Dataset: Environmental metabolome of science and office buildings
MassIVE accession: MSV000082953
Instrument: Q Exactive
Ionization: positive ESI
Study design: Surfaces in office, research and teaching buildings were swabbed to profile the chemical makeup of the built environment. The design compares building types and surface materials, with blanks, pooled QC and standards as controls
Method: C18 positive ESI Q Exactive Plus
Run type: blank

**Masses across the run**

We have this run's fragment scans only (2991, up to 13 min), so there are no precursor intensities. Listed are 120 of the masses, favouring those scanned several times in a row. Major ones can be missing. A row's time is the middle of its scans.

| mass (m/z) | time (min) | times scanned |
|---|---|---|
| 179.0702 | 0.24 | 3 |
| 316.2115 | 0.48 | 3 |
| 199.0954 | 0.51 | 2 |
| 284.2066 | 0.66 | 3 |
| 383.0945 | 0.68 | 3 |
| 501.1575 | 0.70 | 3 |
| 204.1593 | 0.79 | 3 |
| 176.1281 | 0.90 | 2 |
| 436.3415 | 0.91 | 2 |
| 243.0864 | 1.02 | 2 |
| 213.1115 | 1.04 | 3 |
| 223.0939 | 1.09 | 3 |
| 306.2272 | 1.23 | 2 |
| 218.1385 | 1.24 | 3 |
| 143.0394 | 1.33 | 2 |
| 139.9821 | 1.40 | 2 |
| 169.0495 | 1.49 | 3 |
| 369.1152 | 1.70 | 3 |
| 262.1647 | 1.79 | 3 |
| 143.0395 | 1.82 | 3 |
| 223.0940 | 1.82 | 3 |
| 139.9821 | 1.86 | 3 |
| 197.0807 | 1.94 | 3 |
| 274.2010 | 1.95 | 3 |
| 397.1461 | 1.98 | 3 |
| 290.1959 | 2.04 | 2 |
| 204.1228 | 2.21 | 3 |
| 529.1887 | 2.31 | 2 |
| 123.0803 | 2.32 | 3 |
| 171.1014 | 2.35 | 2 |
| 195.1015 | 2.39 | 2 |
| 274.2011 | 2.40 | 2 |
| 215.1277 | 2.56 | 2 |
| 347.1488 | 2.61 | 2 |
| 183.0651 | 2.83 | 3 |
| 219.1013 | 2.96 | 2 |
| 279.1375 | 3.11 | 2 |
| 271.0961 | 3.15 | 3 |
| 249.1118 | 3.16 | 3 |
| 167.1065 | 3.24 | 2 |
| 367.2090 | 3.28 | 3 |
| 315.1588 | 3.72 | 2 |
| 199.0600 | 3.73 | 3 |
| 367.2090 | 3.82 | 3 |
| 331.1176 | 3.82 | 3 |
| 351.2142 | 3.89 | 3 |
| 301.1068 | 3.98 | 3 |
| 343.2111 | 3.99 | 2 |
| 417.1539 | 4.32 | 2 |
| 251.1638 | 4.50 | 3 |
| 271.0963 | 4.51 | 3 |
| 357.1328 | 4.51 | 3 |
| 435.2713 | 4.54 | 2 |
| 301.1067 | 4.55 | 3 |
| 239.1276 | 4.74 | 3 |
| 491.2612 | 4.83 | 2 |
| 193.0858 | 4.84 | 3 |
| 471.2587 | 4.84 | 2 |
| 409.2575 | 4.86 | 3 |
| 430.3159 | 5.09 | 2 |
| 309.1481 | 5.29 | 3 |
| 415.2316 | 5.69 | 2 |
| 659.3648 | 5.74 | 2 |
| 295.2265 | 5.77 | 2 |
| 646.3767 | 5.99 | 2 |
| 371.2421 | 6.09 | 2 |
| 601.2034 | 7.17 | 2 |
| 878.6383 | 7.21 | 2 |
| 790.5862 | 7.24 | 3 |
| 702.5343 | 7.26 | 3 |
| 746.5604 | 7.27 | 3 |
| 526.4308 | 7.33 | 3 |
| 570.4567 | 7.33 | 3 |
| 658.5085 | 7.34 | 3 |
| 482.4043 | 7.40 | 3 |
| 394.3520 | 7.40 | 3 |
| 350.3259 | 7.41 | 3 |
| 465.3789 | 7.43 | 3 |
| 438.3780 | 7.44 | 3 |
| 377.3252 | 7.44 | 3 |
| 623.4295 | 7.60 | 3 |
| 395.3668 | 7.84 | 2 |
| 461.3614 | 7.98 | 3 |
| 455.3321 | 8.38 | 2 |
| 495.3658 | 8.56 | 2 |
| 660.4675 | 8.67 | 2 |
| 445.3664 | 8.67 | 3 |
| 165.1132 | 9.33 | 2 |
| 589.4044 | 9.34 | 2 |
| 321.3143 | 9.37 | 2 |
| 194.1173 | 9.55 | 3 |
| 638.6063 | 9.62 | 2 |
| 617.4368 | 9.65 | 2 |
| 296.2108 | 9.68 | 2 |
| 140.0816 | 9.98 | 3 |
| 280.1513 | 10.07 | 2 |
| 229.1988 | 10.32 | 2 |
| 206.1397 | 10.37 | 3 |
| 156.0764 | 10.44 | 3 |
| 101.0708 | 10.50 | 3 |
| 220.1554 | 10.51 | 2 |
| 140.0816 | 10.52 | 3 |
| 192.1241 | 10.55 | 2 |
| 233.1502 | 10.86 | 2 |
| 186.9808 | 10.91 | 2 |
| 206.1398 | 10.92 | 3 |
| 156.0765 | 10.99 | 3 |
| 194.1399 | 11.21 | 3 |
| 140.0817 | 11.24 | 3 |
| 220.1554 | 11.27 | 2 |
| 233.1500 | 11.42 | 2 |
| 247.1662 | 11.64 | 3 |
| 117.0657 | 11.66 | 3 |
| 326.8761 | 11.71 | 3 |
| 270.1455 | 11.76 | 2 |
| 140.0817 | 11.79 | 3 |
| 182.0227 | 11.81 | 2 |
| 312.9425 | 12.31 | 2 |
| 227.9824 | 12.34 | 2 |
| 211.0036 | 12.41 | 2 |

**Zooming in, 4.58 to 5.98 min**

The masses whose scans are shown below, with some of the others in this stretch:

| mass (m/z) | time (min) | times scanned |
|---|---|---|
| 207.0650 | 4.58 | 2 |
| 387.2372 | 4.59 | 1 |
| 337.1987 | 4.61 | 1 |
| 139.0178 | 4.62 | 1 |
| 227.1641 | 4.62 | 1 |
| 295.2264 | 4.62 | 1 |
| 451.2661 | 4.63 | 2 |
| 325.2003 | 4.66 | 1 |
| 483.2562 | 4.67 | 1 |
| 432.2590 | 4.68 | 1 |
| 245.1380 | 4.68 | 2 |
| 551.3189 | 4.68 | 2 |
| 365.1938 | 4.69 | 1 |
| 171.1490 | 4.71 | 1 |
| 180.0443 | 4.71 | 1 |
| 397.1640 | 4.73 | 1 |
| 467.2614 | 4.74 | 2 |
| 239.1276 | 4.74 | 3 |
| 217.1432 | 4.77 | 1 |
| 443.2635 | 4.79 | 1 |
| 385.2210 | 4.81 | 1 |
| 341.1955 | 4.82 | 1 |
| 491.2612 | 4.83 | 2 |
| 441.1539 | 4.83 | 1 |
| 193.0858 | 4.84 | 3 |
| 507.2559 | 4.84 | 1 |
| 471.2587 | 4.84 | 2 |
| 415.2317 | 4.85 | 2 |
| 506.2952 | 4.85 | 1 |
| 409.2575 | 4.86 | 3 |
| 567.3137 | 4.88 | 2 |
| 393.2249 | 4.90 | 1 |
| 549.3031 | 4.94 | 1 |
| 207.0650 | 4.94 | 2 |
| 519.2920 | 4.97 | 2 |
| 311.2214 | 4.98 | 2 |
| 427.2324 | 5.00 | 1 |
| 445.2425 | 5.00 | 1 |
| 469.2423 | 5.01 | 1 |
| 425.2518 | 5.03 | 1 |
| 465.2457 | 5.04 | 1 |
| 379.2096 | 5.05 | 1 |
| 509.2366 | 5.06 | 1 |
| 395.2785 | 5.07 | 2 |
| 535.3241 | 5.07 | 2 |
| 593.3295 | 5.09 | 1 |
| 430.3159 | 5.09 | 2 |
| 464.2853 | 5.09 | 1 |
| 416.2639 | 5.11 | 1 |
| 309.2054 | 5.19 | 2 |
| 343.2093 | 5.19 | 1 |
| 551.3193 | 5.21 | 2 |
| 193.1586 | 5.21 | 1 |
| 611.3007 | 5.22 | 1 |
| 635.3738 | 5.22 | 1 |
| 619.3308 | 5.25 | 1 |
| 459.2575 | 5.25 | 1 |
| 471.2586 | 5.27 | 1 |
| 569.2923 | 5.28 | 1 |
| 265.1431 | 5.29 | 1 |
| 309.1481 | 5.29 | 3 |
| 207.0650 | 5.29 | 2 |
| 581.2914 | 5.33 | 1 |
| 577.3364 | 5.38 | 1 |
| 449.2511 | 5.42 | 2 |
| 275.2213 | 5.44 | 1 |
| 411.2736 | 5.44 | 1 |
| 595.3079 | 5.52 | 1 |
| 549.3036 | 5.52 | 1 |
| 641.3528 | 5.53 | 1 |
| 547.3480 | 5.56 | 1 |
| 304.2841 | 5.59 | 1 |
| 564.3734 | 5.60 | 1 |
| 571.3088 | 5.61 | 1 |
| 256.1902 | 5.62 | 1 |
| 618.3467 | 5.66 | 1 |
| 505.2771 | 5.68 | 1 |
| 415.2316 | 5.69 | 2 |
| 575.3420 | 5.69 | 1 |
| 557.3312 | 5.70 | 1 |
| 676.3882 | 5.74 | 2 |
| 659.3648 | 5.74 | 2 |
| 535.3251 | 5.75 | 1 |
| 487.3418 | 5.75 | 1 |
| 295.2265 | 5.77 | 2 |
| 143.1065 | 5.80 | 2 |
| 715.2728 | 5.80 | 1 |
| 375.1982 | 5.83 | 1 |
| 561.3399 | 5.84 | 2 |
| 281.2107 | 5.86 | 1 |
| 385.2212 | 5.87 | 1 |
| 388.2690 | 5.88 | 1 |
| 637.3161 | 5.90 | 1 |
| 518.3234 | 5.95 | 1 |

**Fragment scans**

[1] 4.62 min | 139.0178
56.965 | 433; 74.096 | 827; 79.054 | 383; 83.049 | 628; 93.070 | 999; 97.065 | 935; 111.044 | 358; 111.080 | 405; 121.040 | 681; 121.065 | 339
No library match. No formula scored well.

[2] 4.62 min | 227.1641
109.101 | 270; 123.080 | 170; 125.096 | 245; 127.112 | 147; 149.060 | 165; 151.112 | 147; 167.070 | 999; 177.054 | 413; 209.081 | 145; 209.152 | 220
Ion C13H23O3+, likely [M+H]+ of C13H22O3; structure open.

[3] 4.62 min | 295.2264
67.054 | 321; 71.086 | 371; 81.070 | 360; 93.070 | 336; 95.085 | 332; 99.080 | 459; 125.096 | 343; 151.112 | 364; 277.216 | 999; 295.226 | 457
Ion C18H31O3+, likely [M+H]+ of C18H30O3; structure open. Estimated probability 0.95. Class: Fatty Acyls.
Peaks:
  67.054 C5H7+
  71.086 C5H11+
  81.070 C6H9+
  93.070 C7H9+
  95.085 C7H11+
  99.080 C6H11O+
  151.112 C10H15O+
  277.216 C18H29O2+
  295.226 precursor

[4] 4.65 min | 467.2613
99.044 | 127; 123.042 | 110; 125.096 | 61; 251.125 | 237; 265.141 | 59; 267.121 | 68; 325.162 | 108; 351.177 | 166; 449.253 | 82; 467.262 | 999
Best ion formula, uncertain: C23H40NaO8+. Estimated probability 0.59.
Peaks:
  99.044 C5H7O2+
  123.042 C5H8NaO2+
  251.125 C12H20NaO4+
  265.141 C13H22NaO4+
  267.121 C12H20NaO5+
  325.162 C15H26NaO6+
  351.177 C17H28NaO6+
  467.262 precursor

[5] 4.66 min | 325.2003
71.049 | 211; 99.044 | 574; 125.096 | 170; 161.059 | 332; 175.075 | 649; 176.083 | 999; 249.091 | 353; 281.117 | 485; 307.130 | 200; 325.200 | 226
Composition C18H29O5+; not identified further. This scan alone may not settle the call. Estimated probability 0.94.
Peaks:
  71.049 C4H7O+
  99.044 C5H7O2+
  161.059 C10H9O2+
  175.075 C11H11O2+
  176.083 C11H12O2+•
  325.200 precursor

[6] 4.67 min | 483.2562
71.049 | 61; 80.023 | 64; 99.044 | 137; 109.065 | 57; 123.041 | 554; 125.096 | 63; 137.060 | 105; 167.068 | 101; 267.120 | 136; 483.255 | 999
Best ion formula, uncertain: C23H40NaO9+. Estimated probability 0.59.
Peaks:
  71.049 C4H7O+
  99.044 C5H7O2+
  109.065 C7H9O+
  123.041 C5H8NaO2+
  137.060 C8H9O2+
  167.068 C7H12NaO3+
  267.120 C12H20NaO5+
  483.255 precursor

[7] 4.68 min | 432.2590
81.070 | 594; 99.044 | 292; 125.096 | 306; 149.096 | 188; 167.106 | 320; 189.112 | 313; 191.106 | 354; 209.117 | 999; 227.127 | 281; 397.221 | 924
Ion C21H38NO8+, likely [M+NH4]+ of C21H34O8; structure open. Estimated probability 0.99.
Peaks:
  81.070 C6H9+
  99.044 C5H7O2+
  149.096 C10H13O+
  167.106 C10H15O2+
  189.112 C9H17O4+
  191.106 C12H15O2+
  209.117 C12H17O3+
  227.127 C12H19O4+
  397.221 C21H33O7+

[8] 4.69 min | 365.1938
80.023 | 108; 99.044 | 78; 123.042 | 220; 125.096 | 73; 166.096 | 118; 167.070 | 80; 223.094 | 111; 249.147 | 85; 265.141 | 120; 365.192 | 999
Best ion formula, uncertain: C18H30NaO6+. This scan alone may not settle the call. Estimated probability 0.78.
Peaks:
  99.044 C5H7O2+
  123.042 C5H8NaO2+
  167.070 C9H11O3+
  223.094 C10H16NaO4+
  249.147 C13H22NaO3+
  265.141 C13H22NaO4+
  365.192 precursor

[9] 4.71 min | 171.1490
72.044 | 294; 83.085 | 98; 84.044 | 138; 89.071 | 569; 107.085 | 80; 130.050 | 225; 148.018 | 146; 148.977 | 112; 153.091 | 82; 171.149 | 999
Ion C9H19N2O+, likely [M+H]+ of C9H18N2O; structure open. Estimated probability 0.89.
Possible structures for C9H18N2O [M+H]+ (probability):
  0.14 3-Cyclohexyl-1,1-dimethylurea, CN(C)C(=O)NC1CCCCC1
  0.86 not listed
Peaks:
  72.044 C3H6NO+
  83.085 C6H11+
  84.044 C4H6NO+
  89.071 C3H9N2O+
  107.085 C8H11+
  171.149 precursor

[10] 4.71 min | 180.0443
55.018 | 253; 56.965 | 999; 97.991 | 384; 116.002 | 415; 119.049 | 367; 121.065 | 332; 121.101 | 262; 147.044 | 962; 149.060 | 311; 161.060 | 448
Reads as calcium adduct ion (CaC6H10N3O+). This scan alone may not settle the call. Estimated probability 0.92.

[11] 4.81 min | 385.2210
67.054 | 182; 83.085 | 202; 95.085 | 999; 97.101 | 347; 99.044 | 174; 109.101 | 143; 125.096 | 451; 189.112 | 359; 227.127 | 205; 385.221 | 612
Best ion formula, uncertain: C20H33O7+. Another ion of the same compound would help confirm this. Estimated probability 0.85.
Peaks:
  67.054 C5H7+
  83.085 C6H11+
  95.085 C7H11+
  97.101 C7H13+
  99.044 C5H7O2+
  109.101 C8H13+
  189.112 C9H17O4+
  227.127 C12H19O4+
  385.221 precursor

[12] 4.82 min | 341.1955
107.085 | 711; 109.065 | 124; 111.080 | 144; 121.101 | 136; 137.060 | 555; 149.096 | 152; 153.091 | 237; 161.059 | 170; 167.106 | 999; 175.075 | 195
Composition C18H29O6+; not identified further. Estimated probability 0.97.
Peaks:
  107.085 C8H11+
  109.065 C7H9O+
  111.080 C7H11O+
  137.060 C8H9O2+
  149.096 C10H13O+
  153.091 C9H13O2+
  161.059 C10H9O2+
  167.106 C10H15O2+
  175.075 C11H11O2+

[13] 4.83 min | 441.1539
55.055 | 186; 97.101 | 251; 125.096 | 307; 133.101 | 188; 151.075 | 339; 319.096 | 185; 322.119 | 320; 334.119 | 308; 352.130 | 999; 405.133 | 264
Best ion formula, uncertain: C24H25O8+. Estimated probability 0.56.
Peaks:
  55.055 C4H7+
  97.101 C7H13+
  133.101 C10H13+
  151.075 C9H11O2+
  319.096 C20H15O4+
  322.119 C20H18O4+•
  334.119 C21H18O4+•
  352.130 C21H20O5+•
  405.133 C24H21O6+

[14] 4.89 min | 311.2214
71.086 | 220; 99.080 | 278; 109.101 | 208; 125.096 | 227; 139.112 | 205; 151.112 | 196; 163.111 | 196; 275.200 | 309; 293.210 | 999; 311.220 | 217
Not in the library, but it fragments like FA 18:2;O offset by +13.9793 = +O -H2. Ion C18H31O4+, neutral C18H30O4. The link is tentative.
Peaks:
  71.086 C5H11+
  99.080 C6H11O+
  109.101 C8H13+
  151.112 C10H15O+
  163.111 C11H15O+
  275.200 C18H27O2+
  293.210 C18H29O3+
  311.220 precursor

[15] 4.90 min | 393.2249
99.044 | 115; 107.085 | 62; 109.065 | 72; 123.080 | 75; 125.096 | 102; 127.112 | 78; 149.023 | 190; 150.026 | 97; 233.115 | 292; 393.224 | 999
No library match. No formula scored well. Fragments with one fitting formula: 127.112 C8H15O+, 109.065 C7H9O+, 107.085 C8H11+, 99.044 C5H7O2+.

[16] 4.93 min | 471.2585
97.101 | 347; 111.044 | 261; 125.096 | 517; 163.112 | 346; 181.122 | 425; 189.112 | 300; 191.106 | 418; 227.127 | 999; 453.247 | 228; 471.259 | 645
Best ion formula, uncertain: C24H39O9+. Estimated probability 0.88.
Peaks:
  97.101 C7H13+
  111.044 C6H7O2+
  163.112 C11H15O+
  181.122 C11H17O2+
  189.112 C9H17O4+
  191.106 C12H15O2+
  227.127 C12H19O4+
  453.247 C24H37O8+
  471.259 precursor

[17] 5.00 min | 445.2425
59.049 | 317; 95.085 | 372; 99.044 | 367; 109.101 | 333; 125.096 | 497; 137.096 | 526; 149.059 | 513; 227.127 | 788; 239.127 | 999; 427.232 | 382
Composition C22H37O9+; not identified further. Estimated probability 0.90.
Peaks:
  59.049 C3H7O+
  95.085 C7H11+
  99.044 C5H7O2+
  109.101 C8H13+
  137.096 C9H13O+
  149.059 C9H9O2+
  227.127 C12H19O4+
  239.127 C13H19O4+
  427.232 C22H35O8+

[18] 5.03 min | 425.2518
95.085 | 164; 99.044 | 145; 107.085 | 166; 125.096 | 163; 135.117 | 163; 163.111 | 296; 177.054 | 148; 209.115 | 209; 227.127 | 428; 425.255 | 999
Ion C23H37O7+, likely [M+H]+ of C23H36O7; structure open. Estimated probability 0.74.
Peaks:
  95.085 C7H11+
  99.044 C5H7O2+
  107.085 C8H11+
  135.117 C10H15+
  163.111 C11H15O+
  177.054 C10H9O3+
  227.127 C12H19O4+
  425.255 precursor

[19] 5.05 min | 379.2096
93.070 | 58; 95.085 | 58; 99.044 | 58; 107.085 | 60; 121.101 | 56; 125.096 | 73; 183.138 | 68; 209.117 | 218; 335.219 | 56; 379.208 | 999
Best ion formula, uncertain: C19H32NaO6+. Another ion of the same compound would help confirm this. Estimated probability 0.56.
Peaks:
  93.070 C7H9+
  95.085 C7H11+
  99.044 C5H7O2+
  107.085 C8H11+
  183.138 C11H19O2+
  209.117 C12H17O3+
  335.219 C18H32NaO4+
  379.208 precursor

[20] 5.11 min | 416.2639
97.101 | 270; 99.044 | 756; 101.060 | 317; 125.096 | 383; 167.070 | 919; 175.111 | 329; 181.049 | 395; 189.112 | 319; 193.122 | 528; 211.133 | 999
Ion C21H38NO7+, likely [M+NH4]+ of C21H34O7; structure open. Estimated probability 0.88.
Peaks:
  97.101 C7H13+
  99.044 C5H7O2+
  101.060 C5H9O2+
  167.070 C9H11O3+
  175.111 C12H15O+
  181.049 C9H9O4+
  189.112 C9H17O4+
  193.122 C12H17O2+
  211.133 C12H19O3+

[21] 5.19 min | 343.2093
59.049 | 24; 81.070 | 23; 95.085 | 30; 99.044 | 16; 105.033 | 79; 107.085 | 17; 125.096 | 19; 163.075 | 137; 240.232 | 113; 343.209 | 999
Best ion formula, uncertain: C16H32NaO6+. Another ion of the same compound would help confirm this. Estimated probability 0.84.
Peaks:
  59.049 C3H7O+
  81.070 C6H9+
  95.085 C7H11+
  99.044 C5H7O2+
  105.033 C7H5O+
  107.085 C8H11+
  163.075 C10H11O2+
  343.209 precursor

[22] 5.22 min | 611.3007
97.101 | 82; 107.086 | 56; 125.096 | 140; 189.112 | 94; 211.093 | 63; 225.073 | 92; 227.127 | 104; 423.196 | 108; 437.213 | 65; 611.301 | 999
Best ion formula, uncertain: C29H48NaO12+.
Peaks:
  97.101 C7H13+
  107.086 C8H11+
  189.112 C9H17O4+
  211.093 C9H16NaO4+
  225.073 C9H14NaO5+
  227.127 C12H19O4+
  437.213 C21H34NaO8+
  611.301 precursor

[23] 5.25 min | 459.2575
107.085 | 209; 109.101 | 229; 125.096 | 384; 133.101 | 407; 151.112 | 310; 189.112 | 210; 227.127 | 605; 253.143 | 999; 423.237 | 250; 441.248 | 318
Composition C23H39O9+; not identified further. Estimated probability 0.96.
Peaks:
  107.085 C8H11+
  109.101 C8H13+
  133.101 C10H13+
  151.112 C10H15O+
  189.112 C9H17O4+
  227.127 C12H19O4+
  253.143 C14H21O4+
  423.237 C23H35O7+
  441.248 C23H37O8+

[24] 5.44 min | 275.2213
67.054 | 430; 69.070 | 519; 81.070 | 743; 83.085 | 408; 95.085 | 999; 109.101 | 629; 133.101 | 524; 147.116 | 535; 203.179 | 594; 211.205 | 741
Ion C15H31O4+, likely [M+H]+ of C15H30O4; structure open. Estimated probability 0.98.
Peaks:
  67.054 C5H7+
  69.070 C5H9+
  81.070 C6H9+
  83.085 C6H11+
  95.085 C7H11+
  109.101 C8H13+
  133.101 C10H13+
  147.116 C11H15+
  203.179 C15H23+
  211.205 C14H27O+

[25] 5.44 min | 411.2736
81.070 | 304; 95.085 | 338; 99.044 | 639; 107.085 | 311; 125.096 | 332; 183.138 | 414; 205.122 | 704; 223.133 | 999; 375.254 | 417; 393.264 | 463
Composition C23H39O6+; not identified further. Estimated probability 0.93.
Peaks:
  81.070 C6H9+
  95.085 C7H11+
  99.044 C5H7O2+
  107.085 C8H11+
  183.138 C11H19O2+
  205.122 C13H17O2+
  223.133 C13H19O3+
  375.254 C23H35O4+
  393.264 C23H37O5+

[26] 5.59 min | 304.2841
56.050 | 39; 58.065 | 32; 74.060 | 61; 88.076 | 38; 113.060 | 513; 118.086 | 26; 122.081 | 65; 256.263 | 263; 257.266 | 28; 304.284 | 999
Composition C17H38NO3+; not identified further. Estimated probability 0.99. Class: Organonitrogen compounds.
Peaks:
  56.050 C3H6N+
  58.065 C3H8N+
  74.060 C3H8NO+
  88.076 C4H10NO+
  113.060 C6H9O2+
  118.086 C5H12NO2+
  122.081 C4H12NO3+
  256.263 C16H34NO+
  304.284 precursor

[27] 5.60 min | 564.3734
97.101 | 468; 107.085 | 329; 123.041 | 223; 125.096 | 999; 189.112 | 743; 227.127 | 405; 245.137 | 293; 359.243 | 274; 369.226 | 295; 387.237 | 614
Ion C28H54NO10+, likely [M+NH4]+ of C28H50O10; structure open. Estimated probability 0.92.
Peaks:
  97.101 C7H13+
  107.085 C8H11+
  189.112 C9H17O4+
  227.127 C12H19O4+
  245.137 C12H21O5+
  359.243 C19H35O6+
  387.237 C20H35O7+

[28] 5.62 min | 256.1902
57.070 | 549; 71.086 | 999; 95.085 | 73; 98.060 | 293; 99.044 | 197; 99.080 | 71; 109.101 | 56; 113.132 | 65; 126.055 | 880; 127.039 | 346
Composition C14H26NO3+; not identified further. Estimated probability 1.00.
Peaks:
  57.070 C4H9+
  71.086 C5H11+
  95.085 C7H11+
  98.060 C5H8NO+
  99.044 C5H7O2+
  99.080 C6H11O+
  109.101 C8H13+
  113.132 C8H17+
  126.055 C6H8NO2+
  127.039 C6H7O3+

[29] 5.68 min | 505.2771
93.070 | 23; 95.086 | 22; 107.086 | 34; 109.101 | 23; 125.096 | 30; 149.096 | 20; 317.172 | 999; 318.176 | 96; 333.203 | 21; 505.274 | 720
Ion C26H42NaO8+, likely [M+Na]+ of C26H42O8; structure open. Estimated probability 0.97.
Peaks:
  317.172 C17H26NaO4+
  505.274 precursor

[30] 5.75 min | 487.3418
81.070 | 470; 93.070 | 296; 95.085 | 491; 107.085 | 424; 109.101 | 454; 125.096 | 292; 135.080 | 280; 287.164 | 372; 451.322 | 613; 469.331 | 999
Composition C30H47O5+; not identified further. Estimated probability 1.00. Class: Prenol lipids.
Peaks:
  81.070 C6H9+
  93.070 C7H9+
  95.085 C7H11+
  107.085 C8H11+
  109.101 C8H13+
  135.080 C9H11O+
  287.164 C18H23O3+
  451.322 C30H43O3+
  469.331 C30H45O4+

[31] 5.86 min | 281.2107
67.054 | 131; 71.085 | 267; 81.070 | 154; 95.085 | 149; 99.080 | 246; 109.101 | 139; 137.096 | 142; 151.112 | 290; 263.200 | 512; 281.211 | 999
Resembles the [M+H]+ spectrum of FA 18:3;O (m/z 295.2268); the precursor differs by -CH2. Formula C17H28O3, [M+H]+. Probably one CH2 fewer (demethylated form or lower homolog); the site is not known. The scaffold is a hypothesis.
Peaks:
  67.054 C5H7+
  71.085 C5H11+
  81.070 C6H9+
  95.085 C7H11+
  99.080 C6H11O+
  109.101 C8H13+
  137.096 C9H13O+
  151.112 C10H15O+
  263.200 C17H27O2+
  281.211 precursor

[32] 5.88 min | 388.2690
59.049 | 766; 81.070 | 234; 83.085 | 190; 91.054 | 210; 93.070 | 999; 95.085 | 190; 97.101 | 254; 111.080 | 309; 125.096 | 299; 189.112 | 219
Ion C20H38NO6+, likely [M+NH4]+ of C20H34O6; structure open. Estimated probability 0.75.
Peaks:
  59.049 C3H7O+
  81.070 C6H9+
  83.085 C6H11+
  91.054 C7H7+
  93.070 C7H9+
  95.085 C7H11+
  97.101 C7H13+
  111.080 C7H11O+
  189.112 C9H17O4+

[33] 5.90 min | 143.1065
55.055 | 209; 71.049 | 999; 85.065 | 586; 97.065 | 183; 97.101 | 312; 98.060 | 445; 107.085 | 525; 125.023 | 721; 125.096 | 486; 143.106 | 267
Composition C8H15O2+; not identified further. Estimated probability 1.00.
Peaks:
  55.055 C4H7+
  71.049 C4H7O+
  85.065 C5H9O+
  97.065 C6H9O+
  97.101 C7H13+
  107.085 C8H11+
  143.106 precursor

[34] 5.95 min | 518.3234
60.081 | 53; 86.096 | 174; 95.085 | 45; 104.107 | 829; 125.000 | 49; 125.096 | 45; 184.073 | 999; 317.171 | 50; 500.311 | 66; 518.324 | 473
[M+H]+ of LPC 18:3, C26H48NO7P (rule-based lipid annotation). Double-bond position and branching are not determined.
Peaks:
  60.081 C3H10N+
  86.096 C5H12N+
  95.085 C7H11+
  104.107 C5H14NO+
  125.000 C2H6O4P+
  184.073 C5H15NO4P+
  317.171 C12H30O7P+
  500.311 C26H47NO6P+
  518.324 precursor

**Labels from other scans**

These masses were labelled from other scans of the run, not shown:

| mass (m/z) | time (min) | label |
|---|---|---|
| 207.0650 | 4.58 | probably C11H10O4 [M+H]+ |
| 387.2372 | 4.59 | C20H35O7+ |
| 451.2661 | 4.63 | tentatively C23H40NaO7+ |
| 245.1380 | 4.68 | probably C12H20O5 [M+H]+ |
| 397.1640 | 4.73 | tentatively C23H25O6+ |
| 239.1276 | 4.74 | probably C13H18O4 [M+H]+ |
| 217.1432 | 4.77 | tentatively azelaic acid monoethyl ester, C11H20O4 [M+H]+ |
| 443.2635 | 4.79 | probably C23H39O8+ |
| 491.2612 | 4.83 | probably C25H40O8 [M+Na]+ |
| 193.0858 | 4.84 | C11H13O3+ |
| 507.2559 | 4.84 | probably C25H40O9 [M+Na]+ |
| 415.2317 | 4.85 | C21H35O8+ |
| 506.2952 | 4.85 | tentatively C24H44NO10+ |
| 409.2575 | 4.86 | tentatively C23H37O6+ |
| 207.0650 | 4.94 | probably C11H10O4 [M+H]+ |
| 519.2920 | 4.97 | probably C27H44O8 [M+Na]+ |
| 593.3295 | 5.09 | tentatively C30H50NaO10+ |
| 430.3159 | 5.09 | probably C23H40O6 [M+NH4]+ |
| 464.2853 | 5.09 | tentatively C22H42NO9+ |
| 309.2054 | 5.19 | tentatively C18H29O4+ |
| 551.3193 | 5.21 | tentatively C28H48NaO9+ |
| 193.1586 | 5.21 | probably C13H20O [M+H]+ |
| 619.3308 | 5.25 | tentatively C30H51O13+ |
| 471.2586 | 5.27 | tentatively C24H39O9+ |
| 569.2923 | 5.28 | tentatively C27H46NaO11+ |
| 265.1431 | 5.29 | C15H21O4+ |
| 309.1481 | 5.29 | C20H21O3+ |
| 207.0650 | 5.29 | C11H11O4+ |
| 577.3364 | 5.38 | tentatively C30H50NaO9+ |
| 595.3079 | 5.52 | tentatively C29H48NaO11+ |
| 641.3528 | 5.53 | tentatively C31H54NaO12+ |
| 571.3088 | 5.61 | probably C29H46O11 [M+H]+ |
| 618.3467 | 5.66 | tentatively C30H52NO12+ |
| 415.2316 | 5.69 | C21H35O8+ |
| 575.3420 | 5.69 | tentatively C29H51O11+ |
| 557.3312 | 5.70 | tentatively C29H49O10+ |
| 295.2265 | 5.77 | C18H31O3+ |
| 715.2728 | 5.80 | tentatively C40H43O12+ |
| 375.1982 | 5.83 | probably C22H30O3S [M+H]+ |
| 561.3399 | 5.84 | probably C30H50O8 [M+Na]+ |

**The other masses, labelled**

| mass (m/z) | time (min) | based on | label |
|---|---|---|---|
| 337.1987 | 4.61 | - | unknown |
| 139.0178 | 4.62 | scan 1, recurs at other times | unknown (perhaps background, or a peak's tail) |
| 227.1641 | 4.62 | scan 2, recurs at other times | probably C13H22O3 [M+H]+ (perhaps background, or a peak's tail) |
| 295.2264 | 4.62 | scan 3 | probably C18H30O3 [M+H]+ |
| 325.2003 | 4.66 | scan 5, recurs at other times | probably C18H29O5+ (perhaps background, or a peak's tail) |
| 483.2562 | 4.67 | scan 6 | tentatively C23H40NaO9+ |
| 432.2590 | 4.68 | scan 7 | probably C21H34O8 [M+NH4]+ |
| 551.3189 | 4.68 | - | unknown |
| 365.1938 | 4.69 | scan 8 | tentatively C18H30NaO6+ |
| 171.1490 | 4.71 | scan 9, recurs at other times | probably C9H18N2O [M+H]+ (perhaps background, or a peak's tail) |
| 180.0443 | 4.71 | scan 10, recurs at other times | probably a calcium adduct ion (perhaps background, or a peak's tail) |
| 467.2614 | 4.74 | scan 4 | tentatively C23H40NaO8+ |
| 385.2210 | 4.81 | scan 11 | tentatively C20H33O7+ |
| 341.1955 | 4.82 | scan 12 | C18H29O6+ |
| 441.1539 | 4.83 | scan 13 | tentatively C24H25O8+ |
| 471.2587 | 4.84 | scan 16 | tentatively C24H39O9+ |
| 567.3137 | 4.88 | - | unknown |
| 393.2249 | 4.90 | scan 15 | unknown |
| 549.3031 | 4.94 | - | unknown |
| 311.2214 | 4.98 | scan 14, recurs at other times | C18H31O4+ (perhaps background, or a peak's tail) |
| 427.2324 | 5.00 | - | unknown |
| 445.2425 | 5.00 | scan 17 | C22H37O9+ |
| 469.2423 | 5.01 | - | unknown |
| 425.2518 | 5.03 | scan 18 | probably C23H36O7 [M+H]+ |
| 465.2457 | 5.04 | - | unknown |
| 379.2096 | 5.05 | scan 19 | tentatively C19H32NaO6+ |
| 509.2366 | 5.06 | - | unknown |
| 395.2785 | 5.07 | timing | probably [M+H-H2O]+ of the molecule that gives 430.3159 (C23H40O6) |
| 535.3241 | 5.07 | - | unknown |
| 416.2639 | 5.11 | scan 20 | probably C21H34O7 [M+NH4]+ |
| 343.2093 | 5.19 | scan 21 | tentatively C16H32NaO6+ |
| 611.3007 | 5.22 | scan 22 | tentatively C29H48NaO12+ |
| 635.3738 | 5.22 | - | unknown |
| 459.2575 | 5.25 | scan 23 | C23H39O9+ |
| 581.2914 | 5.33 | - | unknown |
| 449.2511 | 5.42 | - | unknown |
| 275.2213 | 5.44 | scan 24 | probably C15H30O4 [M+H]+ |
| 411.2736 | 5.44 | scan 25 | C23H39O6+ |
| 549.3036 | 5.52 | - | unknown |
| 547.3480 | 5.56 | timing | probably [M+H]+ of the molecule that gives 564.3734 (C28H50O10) |
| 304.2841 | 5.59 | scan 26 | C17H38NO3+ |
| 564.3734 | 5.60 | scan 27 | probably C28H50O10 [M+NH4]+ |
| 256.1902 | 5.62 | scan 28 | C14H26NO3+ |
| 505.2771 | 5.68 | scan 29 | probably C26H42O8 [M+Na]+ |
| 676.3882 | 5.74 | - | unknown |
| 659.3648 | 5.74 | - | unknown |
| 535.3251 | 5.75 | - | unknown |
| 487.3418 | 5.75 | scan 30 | C30H47O5+ |
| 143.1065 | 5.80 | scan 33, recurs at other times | C8H15O2+ (perhaps background, or a peak's tail) |
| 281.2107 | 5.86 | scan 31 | probably C17H28O3 [M+H]+ |
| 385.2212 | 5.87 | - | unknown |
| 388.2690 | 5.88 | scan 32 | probably C20H34O6 [M+NH4]+ |
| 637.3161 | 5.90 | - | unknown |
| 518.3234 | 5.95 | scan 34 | LPC 18:3, C26H48NO7P [M+H]+ |

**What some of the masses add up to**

- At 5.09 min, 2 masses probably come from one molecule, C23H40O6: 430.3159 [M+NH4]+ and 395.2785 [M+H-H2O]+.
- At 5.60 min, 2 masses probably come from one molecule, C28H50O10: 564.3734 [M+NH4]+ and 547.3480 [M+H]+.